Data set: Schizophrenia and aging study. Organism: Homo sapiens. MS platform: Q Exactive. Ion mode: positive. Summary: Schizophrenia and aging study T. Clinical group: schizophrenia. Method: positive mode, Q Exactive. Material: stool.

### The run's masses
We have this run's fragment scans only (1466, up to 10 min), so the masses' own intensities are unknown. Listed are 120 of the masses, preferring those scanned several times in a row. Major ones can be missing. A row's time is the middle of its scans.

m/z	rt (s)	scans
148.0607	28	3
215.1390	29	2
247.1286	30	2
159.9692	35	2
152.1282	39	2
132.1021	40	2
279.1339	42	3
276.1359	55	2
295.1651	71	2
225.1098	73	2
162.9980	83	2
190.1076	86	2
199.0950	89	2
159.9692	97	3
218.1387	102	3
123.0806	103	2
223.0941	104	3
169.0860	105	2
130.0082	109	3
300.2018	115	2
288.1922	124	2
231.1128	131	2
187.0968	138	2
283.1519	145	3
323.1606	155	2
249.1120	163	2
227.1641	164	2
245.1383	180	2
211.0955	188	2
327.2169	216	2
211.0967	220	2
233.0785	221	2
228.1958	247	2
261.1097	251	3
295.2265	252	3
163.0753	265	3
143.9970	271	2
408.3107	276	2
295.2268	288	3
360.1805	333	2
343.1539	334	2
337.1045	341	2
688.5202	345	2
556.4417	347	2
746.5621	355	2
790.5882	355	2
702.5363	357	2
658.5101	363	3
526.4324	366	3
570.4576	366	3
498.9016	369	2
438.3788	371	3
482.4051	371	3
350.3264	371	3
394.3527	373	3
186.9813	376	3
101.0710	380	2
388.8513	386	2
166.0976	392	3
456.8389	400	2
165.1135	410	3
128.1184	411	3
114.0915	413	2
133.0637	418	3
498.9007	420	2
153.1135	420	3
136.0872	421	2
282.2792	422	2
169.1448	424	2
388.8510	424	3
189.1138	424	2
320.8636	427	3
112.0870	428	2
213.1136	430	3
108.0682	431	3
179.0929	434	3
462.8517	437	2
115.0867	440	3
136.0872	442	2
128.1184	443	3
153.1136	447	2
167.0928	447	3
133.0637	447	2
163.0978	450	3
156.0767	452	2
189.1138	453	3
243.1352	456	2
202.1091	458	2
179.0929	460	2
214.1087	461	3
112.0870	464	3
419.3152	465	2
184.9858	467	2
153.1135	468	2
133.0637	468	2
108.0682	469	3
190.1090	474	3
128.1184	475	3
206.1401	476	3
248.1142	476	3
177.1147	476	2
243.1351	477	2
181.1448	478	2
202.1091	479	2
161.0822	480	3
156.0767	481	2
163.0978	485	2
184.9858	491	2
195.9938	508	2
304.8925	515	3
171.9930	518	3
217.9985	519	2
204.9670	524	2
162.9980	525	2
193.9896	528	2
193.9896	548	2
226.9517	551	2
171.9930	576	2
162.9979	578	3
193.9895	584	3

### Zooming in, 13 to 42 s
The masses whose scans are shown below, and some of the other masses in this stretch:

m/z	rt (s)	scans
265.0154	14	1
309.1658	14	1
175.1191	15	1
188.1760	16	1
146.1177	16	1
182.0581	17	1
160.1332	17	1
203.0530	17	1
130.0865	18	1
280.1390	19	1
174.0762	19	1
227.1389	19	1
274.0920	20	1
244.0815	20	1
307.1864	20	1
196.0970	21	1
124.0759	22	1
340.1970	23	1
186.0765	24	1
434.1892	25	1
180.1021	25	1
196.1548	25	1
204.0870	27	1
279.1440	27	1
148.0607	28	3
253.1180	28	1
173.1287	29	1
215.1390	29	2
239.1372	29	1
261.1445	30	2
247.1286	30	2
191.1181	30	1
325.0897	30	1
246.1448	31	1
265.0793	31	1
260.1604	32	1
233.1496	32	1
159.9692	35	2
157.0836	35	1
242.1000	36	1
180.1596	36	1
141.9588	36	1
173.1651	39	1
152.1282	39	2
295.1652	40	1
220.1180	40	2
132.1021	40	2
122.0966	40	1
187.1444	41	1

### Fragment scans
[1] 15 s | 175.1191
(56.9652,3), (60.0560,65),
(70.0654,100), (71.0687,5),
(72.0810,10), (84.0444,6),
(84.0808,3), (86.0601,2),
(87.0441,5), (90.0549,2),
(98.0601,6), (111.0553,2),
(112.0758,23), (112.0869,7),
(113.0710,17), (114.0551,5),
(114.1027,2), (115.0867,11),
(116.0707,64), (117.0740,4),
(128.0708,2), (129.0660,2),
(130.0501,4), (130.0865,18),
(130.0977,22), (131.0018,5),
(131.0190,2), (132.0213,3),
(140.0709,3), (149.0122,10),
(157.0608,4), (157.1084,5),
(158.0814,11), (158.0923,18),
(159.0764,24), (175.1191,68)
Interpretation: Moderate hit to Arginine, N=C(N)NCCCC(N)C(=O)O; C6H14N4O2 as [M+H]+. The formula is firmer than the structure. Class: Organic acids and derivatives / Carboxylic acids and derivatives.
Peaks:
175.1191 precursor
158.0923 C6H12N3O2+ (loss of NH3)
157.1084 C6H13N4O+ (loss of H2O)
130.0977 C5H12N3O+ (loss of CH3NO)
116.0707 C5H10NO2+ (loss of CH5N3)
115.0867 C5H11N2O+ (loss of CH4N2O)
114.1027 C5H12N3+ (loss of CH3NO2)
113.0710 C5H9N2O+ (loss of CH6N2O)
112.0869 C5H10N3+ (loss of CH5NO2)
98.0601 C5H8NO+ (loss of CH7N3O)
72.0810 C4H10N+
70.0654 C4H8N+

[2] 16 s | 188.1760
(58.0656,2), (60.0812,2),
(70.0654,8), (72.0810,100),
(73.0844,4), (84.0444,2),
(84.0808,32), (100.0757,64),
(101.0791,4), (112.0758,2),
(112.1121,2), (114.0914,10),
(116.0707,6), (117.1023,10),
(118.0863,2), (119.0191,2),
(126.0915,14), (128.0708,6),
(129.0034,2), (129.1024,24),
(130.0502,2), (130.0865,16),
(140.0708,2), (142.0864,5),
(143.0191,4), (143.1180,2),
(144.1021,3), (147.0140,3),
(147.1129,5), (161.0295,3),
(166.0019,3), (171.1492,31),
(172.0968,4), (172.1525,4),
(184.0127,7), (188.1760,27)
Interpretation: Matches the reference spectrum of N1-Acetylspermidine. Formula C9H21N3O, ion [M+H]+, structure CC(=O)NCCCNCCCCN. Stereochemistry is not determined. Belongs to Organic acids and derivatives / Carboximidic acids and derivatives.
Peaks:
188.1760 precursor
171.1492 C9H19N2O+ (loss of NH3)
129.1024 C6H13N2O+ from *CNCCCNC(C)=O
117.1023 C5H13N2O+ from *NCCCNC(C)=O
114.0914 C6H12NO+ (loss of C3H10N2)
112.1121 C7H14N+ (loss of C2H8N2O)
100.0757 C5H10NO+ from *CCCNC(C)=O
84.0808 C5H10N+
84.0444 C4H6NO+
72.0810 C4H10N+ from *CCCCN
70.0654 C4H8N+
60.0812 C3H10N+
58.0656 C3H8N+

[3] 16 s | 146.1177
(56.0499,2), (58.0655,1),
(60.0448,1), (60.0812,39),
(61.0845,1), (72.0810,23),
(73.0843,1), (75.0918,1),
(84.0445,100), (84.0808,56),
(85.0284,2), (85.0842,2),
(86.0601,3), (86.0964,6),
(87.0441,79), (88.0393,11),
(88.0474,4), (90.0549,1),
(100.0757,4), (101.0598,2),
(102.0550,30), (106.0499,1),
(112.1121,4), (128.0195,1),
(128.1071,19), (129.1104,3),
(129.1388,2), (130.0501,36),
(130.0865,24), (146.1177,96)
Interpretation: Ion formula C7H16NO2+; adduct and structure open.
Peaks:
146.1177 precursor
130.0865 C6H12NO2+ (loss of CH4)
128.1071 C7H14NO+ (loss of H2O)
102.0550 C4H8NO2+ (loss of C3H8)
88.0393 C3H6NO2+ (loss of C4H10)
87.0441 C4H7O2+ (loss of C3H9N)
86.0964 C5H12N+ (loss of C2H4O2)
84.0808 C5H10N+ (loss of C2H6O2)
84.0445 C4H6NO+
72.0810 C4H10N+ (loss of C3H6O2)
60.0812 C3H10N+ (loss of C4H6O2)

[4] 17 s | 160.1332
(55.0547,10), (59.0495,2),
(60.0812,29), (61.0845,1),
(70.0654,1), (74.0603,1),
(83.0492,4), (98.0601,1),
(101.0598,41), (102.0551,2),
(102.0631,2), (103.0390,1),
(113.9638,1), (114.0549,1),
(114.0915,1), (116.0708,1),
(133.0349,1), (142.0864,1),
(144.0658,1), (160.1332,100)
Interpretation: Ion formula C8H18NO2+; adduct and structure open.
Peaks:
160.1332 precursor
101.0598 C5H9O2+ (loss of C3H9N)
83.0492 C5H7O+
60.0812 C3H10N+
55.0547 C4H7+

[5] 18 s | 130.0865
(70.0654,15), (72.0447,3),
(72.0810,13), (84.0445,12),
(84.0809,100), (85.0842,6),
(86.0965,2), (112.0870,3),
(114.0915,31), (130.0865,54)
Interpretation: C6H12NO2+; most likely C6H11NO2 as [M+H]+. No structure assigned. Class: Carboxylic acids and derivatives.
Peaks:
130.0865 precursor
84.0809 C5H10N+ (loss of CH2O2)
84.0445 C4H6NO+ (loss of C2H6O)
72.0810 C4H10N+ (loss of C2H2O2)
70.0654 C4H8N+ (loss of C2H4O2)
Chance of each structure for C6H11NO2 [M+H]+:
Pipecolic acid, O=C(O)C1CCCCN1 (17%)
2-iminohexanoic acid, CCCCC(=N)C(=O)O (4%)
other (79%)

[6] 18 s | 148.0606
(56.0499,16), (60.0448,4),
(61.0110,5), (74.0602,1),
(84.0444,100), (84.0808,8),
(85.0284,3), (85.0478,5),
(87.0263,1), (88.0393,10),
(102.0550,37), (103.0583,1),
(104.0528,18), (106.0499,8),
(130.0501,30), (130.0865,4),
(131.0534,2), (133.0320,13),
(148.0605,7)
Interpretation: Best structure, with high confidence: glutamic acid, NC(CCC(=O)O)C(=O)O (C5H9NO4, [M+H]+). Class: Carboxylic acids and derivatives.
Peaks:
148.0605 precursor
130.0501 C5H8NO3+ (loss of H2O)
106.0499 C3H8NO3+ (loss of C2H2O)
102.0550 C4H8NO2+ (loss of CH2O2)
88.0393 C3H6NO2+ (loss of C2H4O2)
84.0444 C4H6NO+ (loss of CH2O2 + H2O)
60.0448 C2H6NO+ (loss of C3H4O3)
56.0499 C3H6N+ (loss of C2H4O4)
Chance of each structure for C5H9NO4 [M+H]+:
glutamic acid, NC(CCC(=O)O)C(=O)O (90%)
other (10%)

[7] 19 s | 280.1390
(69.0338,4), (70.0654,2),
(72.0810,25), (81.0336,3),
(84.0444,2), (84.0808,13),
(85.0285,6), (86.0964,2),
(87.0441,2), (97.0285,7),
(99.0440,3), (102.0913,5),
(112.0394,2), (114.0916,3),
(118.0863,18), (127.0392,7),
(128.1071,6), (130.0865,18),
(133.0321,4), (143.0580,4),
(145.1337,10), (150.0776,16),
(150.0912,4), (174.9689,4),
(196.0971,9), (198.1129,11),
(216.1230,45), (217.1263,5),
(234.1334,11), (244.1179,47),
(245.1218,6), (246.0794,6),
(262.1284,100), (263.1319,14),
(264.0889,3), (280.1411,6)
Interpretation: C11H22NO7+; most likely C11H21NO7 as [M+H]+. No structure assigned. Class: Carboxylic acids and derivatives.
Peaks:
280.1411 precursor
262.1284 C11H20NO6+ (loss of H2O)
244.1179 C11H18NO5+ (loss of 2 H2O)
234.1334 C10H20NO5+ (loss of CH2O2)
216.1230 C10H18NO4+ (loss of CH2O2 + H2O)
198.1129 C10H16NO3+
196.0971 C10H14NO3+
130.0865 C6H12NO2+
128.1071 C7H14NO+
127.0392 C6H7O3+
118.0863 C5H12NO2+
102.0913 C5H12NO+
97.0285 C5H5O2+
85.0285 C4H5O2+
84.0808 C5H10N+
72.0810 C4H10N+
Chance of each structure for C11H21NO7 [M+H]+:
N-(1-deoxy-fructopyranos-1-yl)-valine betaine, CC(C)C(NCC1(O)OCC(O)C(O)C1O)C(=O)O (16%)
N-(1-Deoxy-1-fructosyl)valine, CC(C)C(NCC1(O)OC(CO)C(O)C1O)C(=O)O (13%)
CC(C)C(NCC(=O)C(O)C(O)C(O)CO)C(=O)O (11%)
other (60%)

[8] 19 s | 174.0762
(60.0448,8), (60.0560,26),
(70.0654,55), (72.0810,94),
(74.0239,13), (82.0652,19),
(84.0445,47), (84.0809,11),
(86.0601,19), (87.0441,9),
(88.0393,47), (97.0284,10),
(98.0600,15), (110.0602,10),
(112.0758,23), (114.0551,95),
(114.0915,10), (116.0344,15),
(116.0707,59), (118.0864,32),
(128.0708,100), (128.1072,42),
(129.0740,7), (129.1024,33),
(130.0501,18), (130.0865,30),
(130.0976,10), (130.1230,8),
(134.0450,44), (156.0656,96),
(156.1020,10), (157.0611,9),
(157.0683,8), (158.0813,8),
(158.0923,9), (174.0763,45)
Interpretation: C7H12NO4+; most likely C7H11NO4 as [M+H]+. No structure assigned.
Peaks:
174.0763 precursor
156.0656 C7H10NO3+ (loss of H2O)
134.0450 C4H8NO4+ (loss of C3H4)
130.0865 C6H12NO2+ (loss of CO2)
130.0501 C5H8NO3+ (loss of C2H4O)
128.0708 C6H10NO2+ (loss of CH2O2)
118.0864 C5H12NO2+ (loss of C2O2)
116.0707 C5H10NO2+ (loss of C2H2O2)
116.0344 C4H6NO3+ (loss of C3H6O)
114.0551 C5H8NO2+ (loss of C2H4O2)
112.0758 C6H10NO+ (loss of CH2O3)
110.0602 C6H8NO+ (loss of CH2O2 + H2O)
98.0600 C5H8NO+ (loss of C2H4O3)
97.0284 C5H5O2+ (loss of C2H7NO2)
88.0393 C3H6NO2+ (loss of C4H6O2)
87.0441 C4H7O2+ (loss of C3H5NO2)
86.0601 C4H8NO+ (loss of C3H4O3)
84.0809 C5H10N+ (loss of C2H2O4)
84.0445 C4H6NO+ (loss of C3H6O3)
82.0652 C5H8N+ (loss of C2H4O4)
74.0239 C2H4NO2+
72.0810 C4H10N+
70.0654 C4H8N+
60.0448 C2H6NO+

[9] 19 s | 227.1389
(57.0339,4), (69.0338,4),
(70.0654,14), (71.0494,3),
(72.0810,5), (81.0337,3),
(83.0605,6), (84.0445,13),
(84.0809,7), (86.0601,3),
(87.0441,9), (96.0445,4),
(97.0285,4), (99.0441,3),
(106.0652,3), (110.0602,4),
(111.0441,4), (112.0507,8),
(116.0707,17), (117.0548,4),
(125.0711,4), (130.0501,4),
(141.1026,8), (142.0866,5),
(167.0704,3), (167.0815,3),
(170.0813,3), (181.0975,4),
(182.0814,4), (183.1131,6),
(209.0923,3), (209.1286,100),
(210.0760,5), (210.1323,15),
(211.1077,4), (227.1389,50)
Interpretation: C11H19N2O3+; most likely C11H18N2O3 as [M+H]+. No structure assigned.
Peaks:
227.1389 precursor
211.1077 C10H15N2O3+ (loss of CH4)
209.1286 C11H17N2O2+ (loss of H2O)
183.1131 C9H15N2O2+ (loss of C2H4O)
142.0866 C7H12NO2+ (loss of C4H7NO)
141.1026 C7H13N2O+ (loss of C4H6O2)
116.0707 C5H10NO2+
97.0285 C5H5O2+
87.0441 C4H7O2+
84.0809 C5H10N+
84.0445 C4H6NO+
83.0605 C4H7N2+
72.0810 C4H10N+
70.0654 C4H8N+
57.0339 C3H5O+

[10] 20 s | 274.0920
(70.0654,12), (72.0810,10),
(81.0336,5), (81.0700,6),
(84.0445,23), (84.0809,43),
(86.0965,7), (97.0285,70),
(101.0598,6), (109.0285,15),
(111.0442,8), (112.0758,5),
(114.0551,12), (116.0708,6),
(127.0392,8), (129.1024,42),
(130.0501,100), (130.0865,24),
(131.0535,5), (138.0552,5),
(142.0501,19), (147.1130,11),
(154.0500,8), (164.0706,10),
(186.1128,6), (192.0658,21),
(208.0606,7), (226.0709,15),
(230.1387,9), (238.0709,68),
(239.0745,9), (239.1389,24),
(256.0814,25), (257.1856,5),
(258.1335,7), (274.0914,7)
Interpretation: Best ion formula, uncertain: C11H16NO7+.
Peaks:
274.0914 precursor
256.0814 C11H14NO6+ (loss of H2O)
238.0709 C11H12NO5+ (loss of 2 H2O)
226.0709 C10H12NO5+ (loss of CH4O2)
208.0606 C10H10NO4+
192.0658 C10H10NO3+
186.1128 C9H16NO3+ (loss of C2O4)
164.0706 C9H10NO2+
154.0500 C7H8NO3+
142.0501 C6H8NO3+
138.0552 C7H8NO2+
130.0865 C6H12NO2+
130.0501 C5H8NO3+
127.0392 C6H7O3+
116.0708 C5H10NO2+
114.0551 C5H8NO2+
112.0758 C6H10NO+
111.0442 C6H7O2+
109.0285 C6H5O2+
101.0598 C5H9O2+
97.0285 C5H5O2+
86.0965 C5H12N+
84.0809 C5H10N+
84.0445 C4H6NO+
81.0700 C6H9+
81.0336 C5H5O+
72.0810 C4H10N+
70.0654 C4H8N+

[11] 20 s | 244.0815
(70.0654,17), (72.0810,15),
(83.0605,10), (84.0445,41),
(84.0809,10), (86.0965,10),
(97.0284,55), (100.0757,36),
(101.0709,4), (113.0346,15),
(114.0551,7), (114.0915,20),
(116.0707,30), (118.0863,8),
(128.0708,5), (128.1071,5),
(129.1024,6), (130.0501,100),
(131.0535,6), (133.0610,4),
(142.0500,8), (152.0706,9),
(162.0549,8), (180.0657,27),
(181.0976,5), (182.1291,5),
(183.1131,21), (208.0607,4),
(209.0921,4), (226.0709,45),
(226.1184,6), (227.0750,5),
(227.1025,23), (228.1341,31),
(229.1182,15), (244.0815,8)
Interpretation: C10H14NO6+; most likely C10H13NO6 as [M+H]+. No structure assigned. Class: Carboxylic acids and derivatives.
Peaks:
244.0815 precursor
226.0709 C10H12NO5+ (loss of H2O)
208.0607 C10H10NO4+ (loss of 2 H2O)
180.0657 C9H10NO3+ (loss of CH2O2 + H2O)
162.0549 C9H8NO2+
152.0706 C8H10NO2+ (loss of C2H4O4)
142.0500 C6H8NO3+
130.0501 C5H8NO3+
128.1071 C7H14NO+
128.0708 C6H10NO2+
116.0707 C5H10NO2+
114.0915 C6H12NO+
114.0551 C5H8NO2+
100.0757 C5H10NO+
97.0284 C5H5O2+
84.0809 C5H10N+
84.0445 C4H6NO+
72.0810 C4H10N+
70.0654 C4H8N+
Chance of each structure for C10H13NO6 [M+H]+:
CC(=O)C=CC(=O)NC(CCC(=O)O)C(=O)O (in silico) (14%)
CC(C=O)=CC(=O)NC(CCC(=O)O)C(=O)O (in silico) (5%)
other (81%)

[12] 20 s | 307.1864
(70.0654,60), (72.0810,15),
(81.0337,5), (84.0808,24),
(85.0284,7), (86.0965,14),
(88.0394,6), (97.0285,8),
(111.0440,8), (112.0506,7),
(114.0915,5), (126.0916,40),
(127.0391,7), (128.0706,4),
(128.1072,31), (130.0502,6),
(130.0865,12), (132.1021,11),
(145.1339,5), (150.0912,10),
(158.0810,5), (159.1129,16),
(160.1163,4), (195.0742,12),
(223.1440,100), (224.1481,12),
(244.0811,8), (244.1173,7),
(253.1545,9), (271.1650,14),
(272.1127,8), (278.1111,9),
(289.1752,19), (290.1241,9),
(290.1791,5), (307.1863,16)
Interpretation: C13H27N2O6+; most likely C13H26N2O6 as [M+H]+. No structure assigned. Class: Organooxygen compounds.
Peaks:
307.1863 precursor
289.1752 C13H25N2O5+ (loss of H2O)
271.1650 C13H23N2O4+ (loss of 2 H2O)
253.1545 C13H21N2O3+ (loss of 3 H2O)
244.1173 C11H18NO5+
223.1440 C12H19N2O2+
159.1129 C7H15N2O2+
158.0810 C7H12NO3+
150.0912 C9H12NO+
145.1339 C7H17N2O+
132.1021 C6H14NO2+
130.0865 C6H12NO2+
130.0502 C5H8NO3+
128.1072 C7H14NO+
128.0706 C6H10NO2+
127.0391 C6H7O3+
126.0916 C7H12NO+
114.0915 C6H12NO+
111.0440 C6H7O2+
97.0285 C5H5O2+
88.0394 C3H6NO2+
86.0965 C5H12N+
85.0284 C4H5O2+
84.0808 C5H10N+
81.0337 C5H5O+
72.0810 C4H10N+
70.0654 C4H8N+
Chance of each structure for C13H26N2O6 [M+H]+:
CC(=O)NCCCCCNCC(=O)C(O)C(O)C(O)CO (in silico) (22%)
other (78%)

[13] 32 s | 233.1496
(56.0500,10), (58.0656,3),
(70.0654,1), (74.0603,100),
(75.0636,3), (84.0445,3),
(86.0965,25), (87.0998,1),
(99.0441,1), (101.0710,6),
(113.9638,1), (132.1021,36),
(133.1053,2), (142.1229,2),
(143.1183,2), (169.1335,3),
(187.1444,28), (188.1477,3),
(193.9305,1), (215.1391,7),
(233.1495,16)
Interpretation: C10H21N2O4+; most likely C10H20N2O4 as [M+H]+. No structure assigned. Class: Carboxylic acids and derivatives.
Peaks:
233.1495 precursor
215.1391 C10H19N2O3+ (loss of H2O)
187.1444 C9H19N2O2+ (loss of CH2O2)
132.1021 C6H14NO2+
101.0710 C4H9N2O+
86.0965 C5H12N+
74.0603 C3H8NO+
56.0500 C3H6N+

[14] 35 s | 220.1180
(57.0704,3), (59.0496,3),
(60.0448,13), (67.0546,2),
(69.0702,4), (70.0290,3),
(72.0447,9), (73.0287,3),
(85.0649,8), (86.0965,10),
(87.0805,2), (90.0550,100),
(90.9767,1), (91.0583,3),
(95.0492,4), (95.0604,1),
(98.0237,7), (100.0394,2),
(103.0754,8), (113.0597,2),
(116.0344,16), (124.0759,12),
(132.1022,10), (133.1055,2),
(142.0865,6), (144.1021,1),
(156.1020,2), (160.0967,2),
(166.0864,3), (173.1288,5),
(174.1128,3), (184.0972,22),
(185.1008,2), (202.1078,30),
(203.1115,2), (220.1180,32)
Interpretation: Level 2: pantothenic acid | C9H17NO5 | [M+H]+ | C(CNC(=O)C(O)C(C)(C)CO)C(=O)O. (Organic oxygen compounds > Organooxygen compounds).
Peaks:
220.1180 precursor
202.1078 C9H16NO4+ (loss of H2O)
184.0972 C9H14NO3+ (loss of 2 H2O)
174.1128 C8H16NO3+ (loss of CH2O2)
166.0864 C9H12NO2+ (loss of 3 H2O)
160.0967 C7H14NO3+ from *CNC(=O)C(O)C(C)(C)CO
156.1020 C8H14NO2+ (loss of CH2O2 + H2O)
142.0865 C7H12NO2+ (loss of C2H6O3)
124.0759 C7H10NO+
116.0344 C4H6NO3+ from *C(=O)NCCC(=O)O
113.0597 C6H9O2+
103.0754 C5H11O2+ from *C(O)C(C)(C)CO
100.0394 C4H6NO2+
98.0237 C4H4NO2+
95.0492 C6H7O+
90.0550 C3H8NO2+
87.0805 C5H11O+
86.0965 C5H12N+
85.0649 C5H9O+
73.0287 C3H5O2+
72.0447 C3H6NO+
70.0290 C3H4NO+
69.0702 C5H9+
67.0546 C5H7+
59.0496 C3H7O+
57.0704 C4H9+

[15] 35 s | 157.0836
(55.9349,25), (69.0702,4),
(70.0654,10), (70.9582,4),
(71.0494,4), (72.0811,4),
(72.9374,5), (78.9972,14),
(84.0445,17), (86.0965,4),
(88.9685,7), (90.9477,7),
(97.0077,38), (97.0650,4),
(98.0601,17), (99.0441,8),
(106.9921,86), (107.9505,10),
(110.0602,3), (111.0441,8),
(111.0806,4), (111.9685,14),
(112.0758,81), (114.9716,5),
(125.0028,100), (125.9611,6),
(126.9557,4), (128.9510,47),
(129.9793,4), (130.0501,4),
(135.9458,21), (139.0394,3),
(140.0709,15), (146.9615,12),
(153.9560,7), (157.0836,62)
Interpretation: Low-mass fragments fit 112.0758 C6H10NO+, 111.0441 C6H7O2+, 99.0441 C5H7O2+, 98.0601 C5H8NO+, 84.0445 C4H6NO+. Formula: undetermined. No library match.

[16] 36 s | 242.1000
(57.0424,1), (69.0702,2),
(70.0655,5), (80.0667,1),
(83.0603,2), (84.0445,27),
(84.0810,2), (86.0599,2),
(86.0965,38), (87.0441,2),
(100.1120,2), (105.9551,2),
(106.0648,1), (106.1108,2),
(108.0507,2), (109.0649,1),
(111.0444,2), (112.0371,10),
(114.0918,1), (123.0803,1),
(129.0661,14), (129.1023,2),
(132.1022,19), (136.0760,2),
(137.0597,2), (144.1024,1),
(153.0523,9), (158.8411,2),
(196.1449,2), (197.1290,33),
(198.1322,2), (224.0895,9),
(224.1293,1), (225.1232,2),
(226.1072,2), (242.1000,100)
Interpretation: Elutes with scan 14, and the two masses fit one molecule, C9H17NO5, as [M+H]+ there and [M+Na]+ here. Tentatively pantothenic acid, CC(C)(CO)C(O)C(=O)NCCC(=O)O (C9H17NO5, [M+Na]+).
Peaks:
242.1000 precursor
224.0895 C9H15NNaO4+ (loss of H2O)
153.0523 C6H10NaO3+ (loss of C3H7NO2)
137.0597 C8H9O2+
136.0760 C8H10NO+
132.1022 C6H14NO2+
112.0371 C3H7NNaO2+
111.0444 C6H7O2+
100.1120 C6H14N+
87.0441 C4H7O2+
86.0965 C5H12N+
86.0599 C4H8NO+
84.0810 C5H10N+
84.0445 C4H6NO+
70.0655 C4H8N+
69.0702 C5H9+
Chance of each structure for C9H17NO5 [M+Na]+:
pantothenic acid, CC(C)(CO)C(O)C(=O)NCCC(=O)O (59%)
other (41%)

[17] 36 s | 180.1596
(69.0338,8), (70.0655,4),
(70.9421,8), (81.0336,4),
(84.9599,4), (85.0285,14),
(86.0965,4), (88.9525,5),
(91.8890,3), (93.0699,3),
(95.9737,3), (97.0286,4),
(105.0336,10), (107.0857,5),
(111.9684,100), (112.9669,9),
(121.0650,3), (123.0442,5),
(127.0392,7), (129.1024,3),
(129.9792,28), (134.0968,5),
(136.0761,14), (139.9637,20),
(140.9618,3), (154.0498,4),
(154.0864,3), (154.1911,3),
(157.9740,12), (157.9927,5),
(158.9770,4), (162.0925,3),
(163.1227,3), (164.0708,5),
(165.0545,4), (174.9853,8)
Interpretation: Reads as inorganic or metal-containing ion. This scan alone may not settle the call.

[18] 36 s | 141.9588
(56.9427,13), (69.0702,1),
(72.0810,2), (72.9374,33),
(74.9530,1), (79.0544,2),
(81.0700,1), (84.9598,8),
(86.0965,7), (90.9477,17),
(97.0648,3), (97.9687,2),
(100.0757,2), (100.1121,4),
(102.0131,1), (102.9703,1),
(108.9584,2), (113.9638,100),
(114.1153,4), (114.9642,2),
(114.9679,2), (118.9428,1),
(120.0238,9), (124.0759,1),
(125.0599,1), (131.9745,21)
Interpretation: Reads as inorganic or metal-containing ion.

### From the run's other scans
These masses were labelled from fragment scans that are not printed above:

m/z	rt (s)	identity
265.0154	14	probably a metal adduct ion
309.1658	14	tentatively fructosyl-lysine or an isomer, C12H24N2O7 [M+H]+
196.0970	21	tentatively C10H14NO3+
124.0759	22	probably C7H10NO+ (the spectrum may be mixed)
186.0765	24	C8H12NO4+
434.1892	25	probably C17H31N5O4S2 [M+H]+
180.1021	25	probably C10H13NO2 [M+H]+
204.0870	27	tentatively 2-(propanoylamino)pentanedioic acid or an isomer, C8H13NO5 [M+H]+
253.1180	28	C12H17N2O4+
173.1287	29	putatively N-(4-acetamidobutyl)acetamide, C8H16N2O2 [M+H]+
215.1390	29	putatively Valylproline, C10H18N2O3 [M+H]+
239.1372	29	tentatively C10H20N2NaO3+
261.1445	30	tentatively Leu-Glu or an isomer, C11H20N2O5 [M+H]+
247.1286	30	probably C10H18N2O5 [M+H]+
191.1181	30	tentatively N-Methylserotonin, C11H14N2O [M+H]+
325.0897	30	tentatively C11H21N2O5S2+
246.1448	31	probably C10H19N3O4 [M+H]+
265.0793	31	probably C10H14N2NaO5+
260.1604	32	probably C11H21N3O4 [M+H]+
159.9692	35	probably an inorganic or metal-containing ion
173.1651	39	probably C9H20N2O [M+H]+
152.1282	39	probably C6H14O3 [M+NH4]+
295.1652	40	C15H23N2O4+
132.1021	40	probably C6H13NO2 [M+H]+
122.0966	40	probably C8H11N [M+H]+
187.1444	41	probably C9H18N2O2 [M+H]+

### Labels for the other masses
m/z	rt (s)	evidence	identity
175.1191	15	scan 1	tentatively Arginine or an isomer, C6H14N4O2 [M+H]+
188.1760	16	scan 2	putatively N1-Acetylspermidine, C9H21N3O [M+H]+
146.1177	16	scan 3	C7H16NO2+
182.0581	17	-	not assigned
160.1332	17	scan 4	C8H18NO2+
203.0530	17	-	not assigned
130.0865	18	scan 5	probably C6H11NO2 [M+H]+
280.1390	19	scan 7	probably C11H21NO7 [M+H]+
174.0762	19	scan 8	probably C7H11NO4 [M+H]+
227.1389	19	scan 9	probably C11H18N2O3 [M+H]+
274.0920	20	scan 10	tentatively C11H16NO7+
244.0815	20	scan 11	probably C10H13NO6 [M+H]+
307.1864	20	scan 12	probably C13H26N2O6 [M+H]+
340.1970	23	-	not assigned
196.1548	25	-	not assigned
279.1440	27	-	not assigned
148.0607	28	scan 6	glutamic acid, C5H9NO4 [M+H]+
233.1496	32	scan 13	probably C10H20N2O4 [M+H]+
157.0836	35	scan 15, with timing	probably [M+Na]+ of the molecule that gives 152.1282 (C6H14O3)
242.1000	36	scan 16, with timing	probably [M+Na]+ of the molecule that gives 220.1180 (putatively pantothenic acid)
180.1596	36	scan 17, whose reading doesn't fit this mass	not assigned
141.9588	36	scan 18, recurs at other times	probably an inorganic or metal-containing ion (perhaps background, or a peak's tail)
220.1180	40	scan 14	putatively pantothenic acid, C9H17NO5 [M+H]+

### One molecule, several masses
- At 39 s, 2 masses probably come from one molecule, C6H14O3: 152.1282 [M+NH4]+ and 157.0836 [M+Na]+.
- At 40 s, 2 masses probably come from one molecule, putatively pantothenic acid (C9H17NO5): 220.1180 [M+H]+ and 242.1000 [M+Na]+.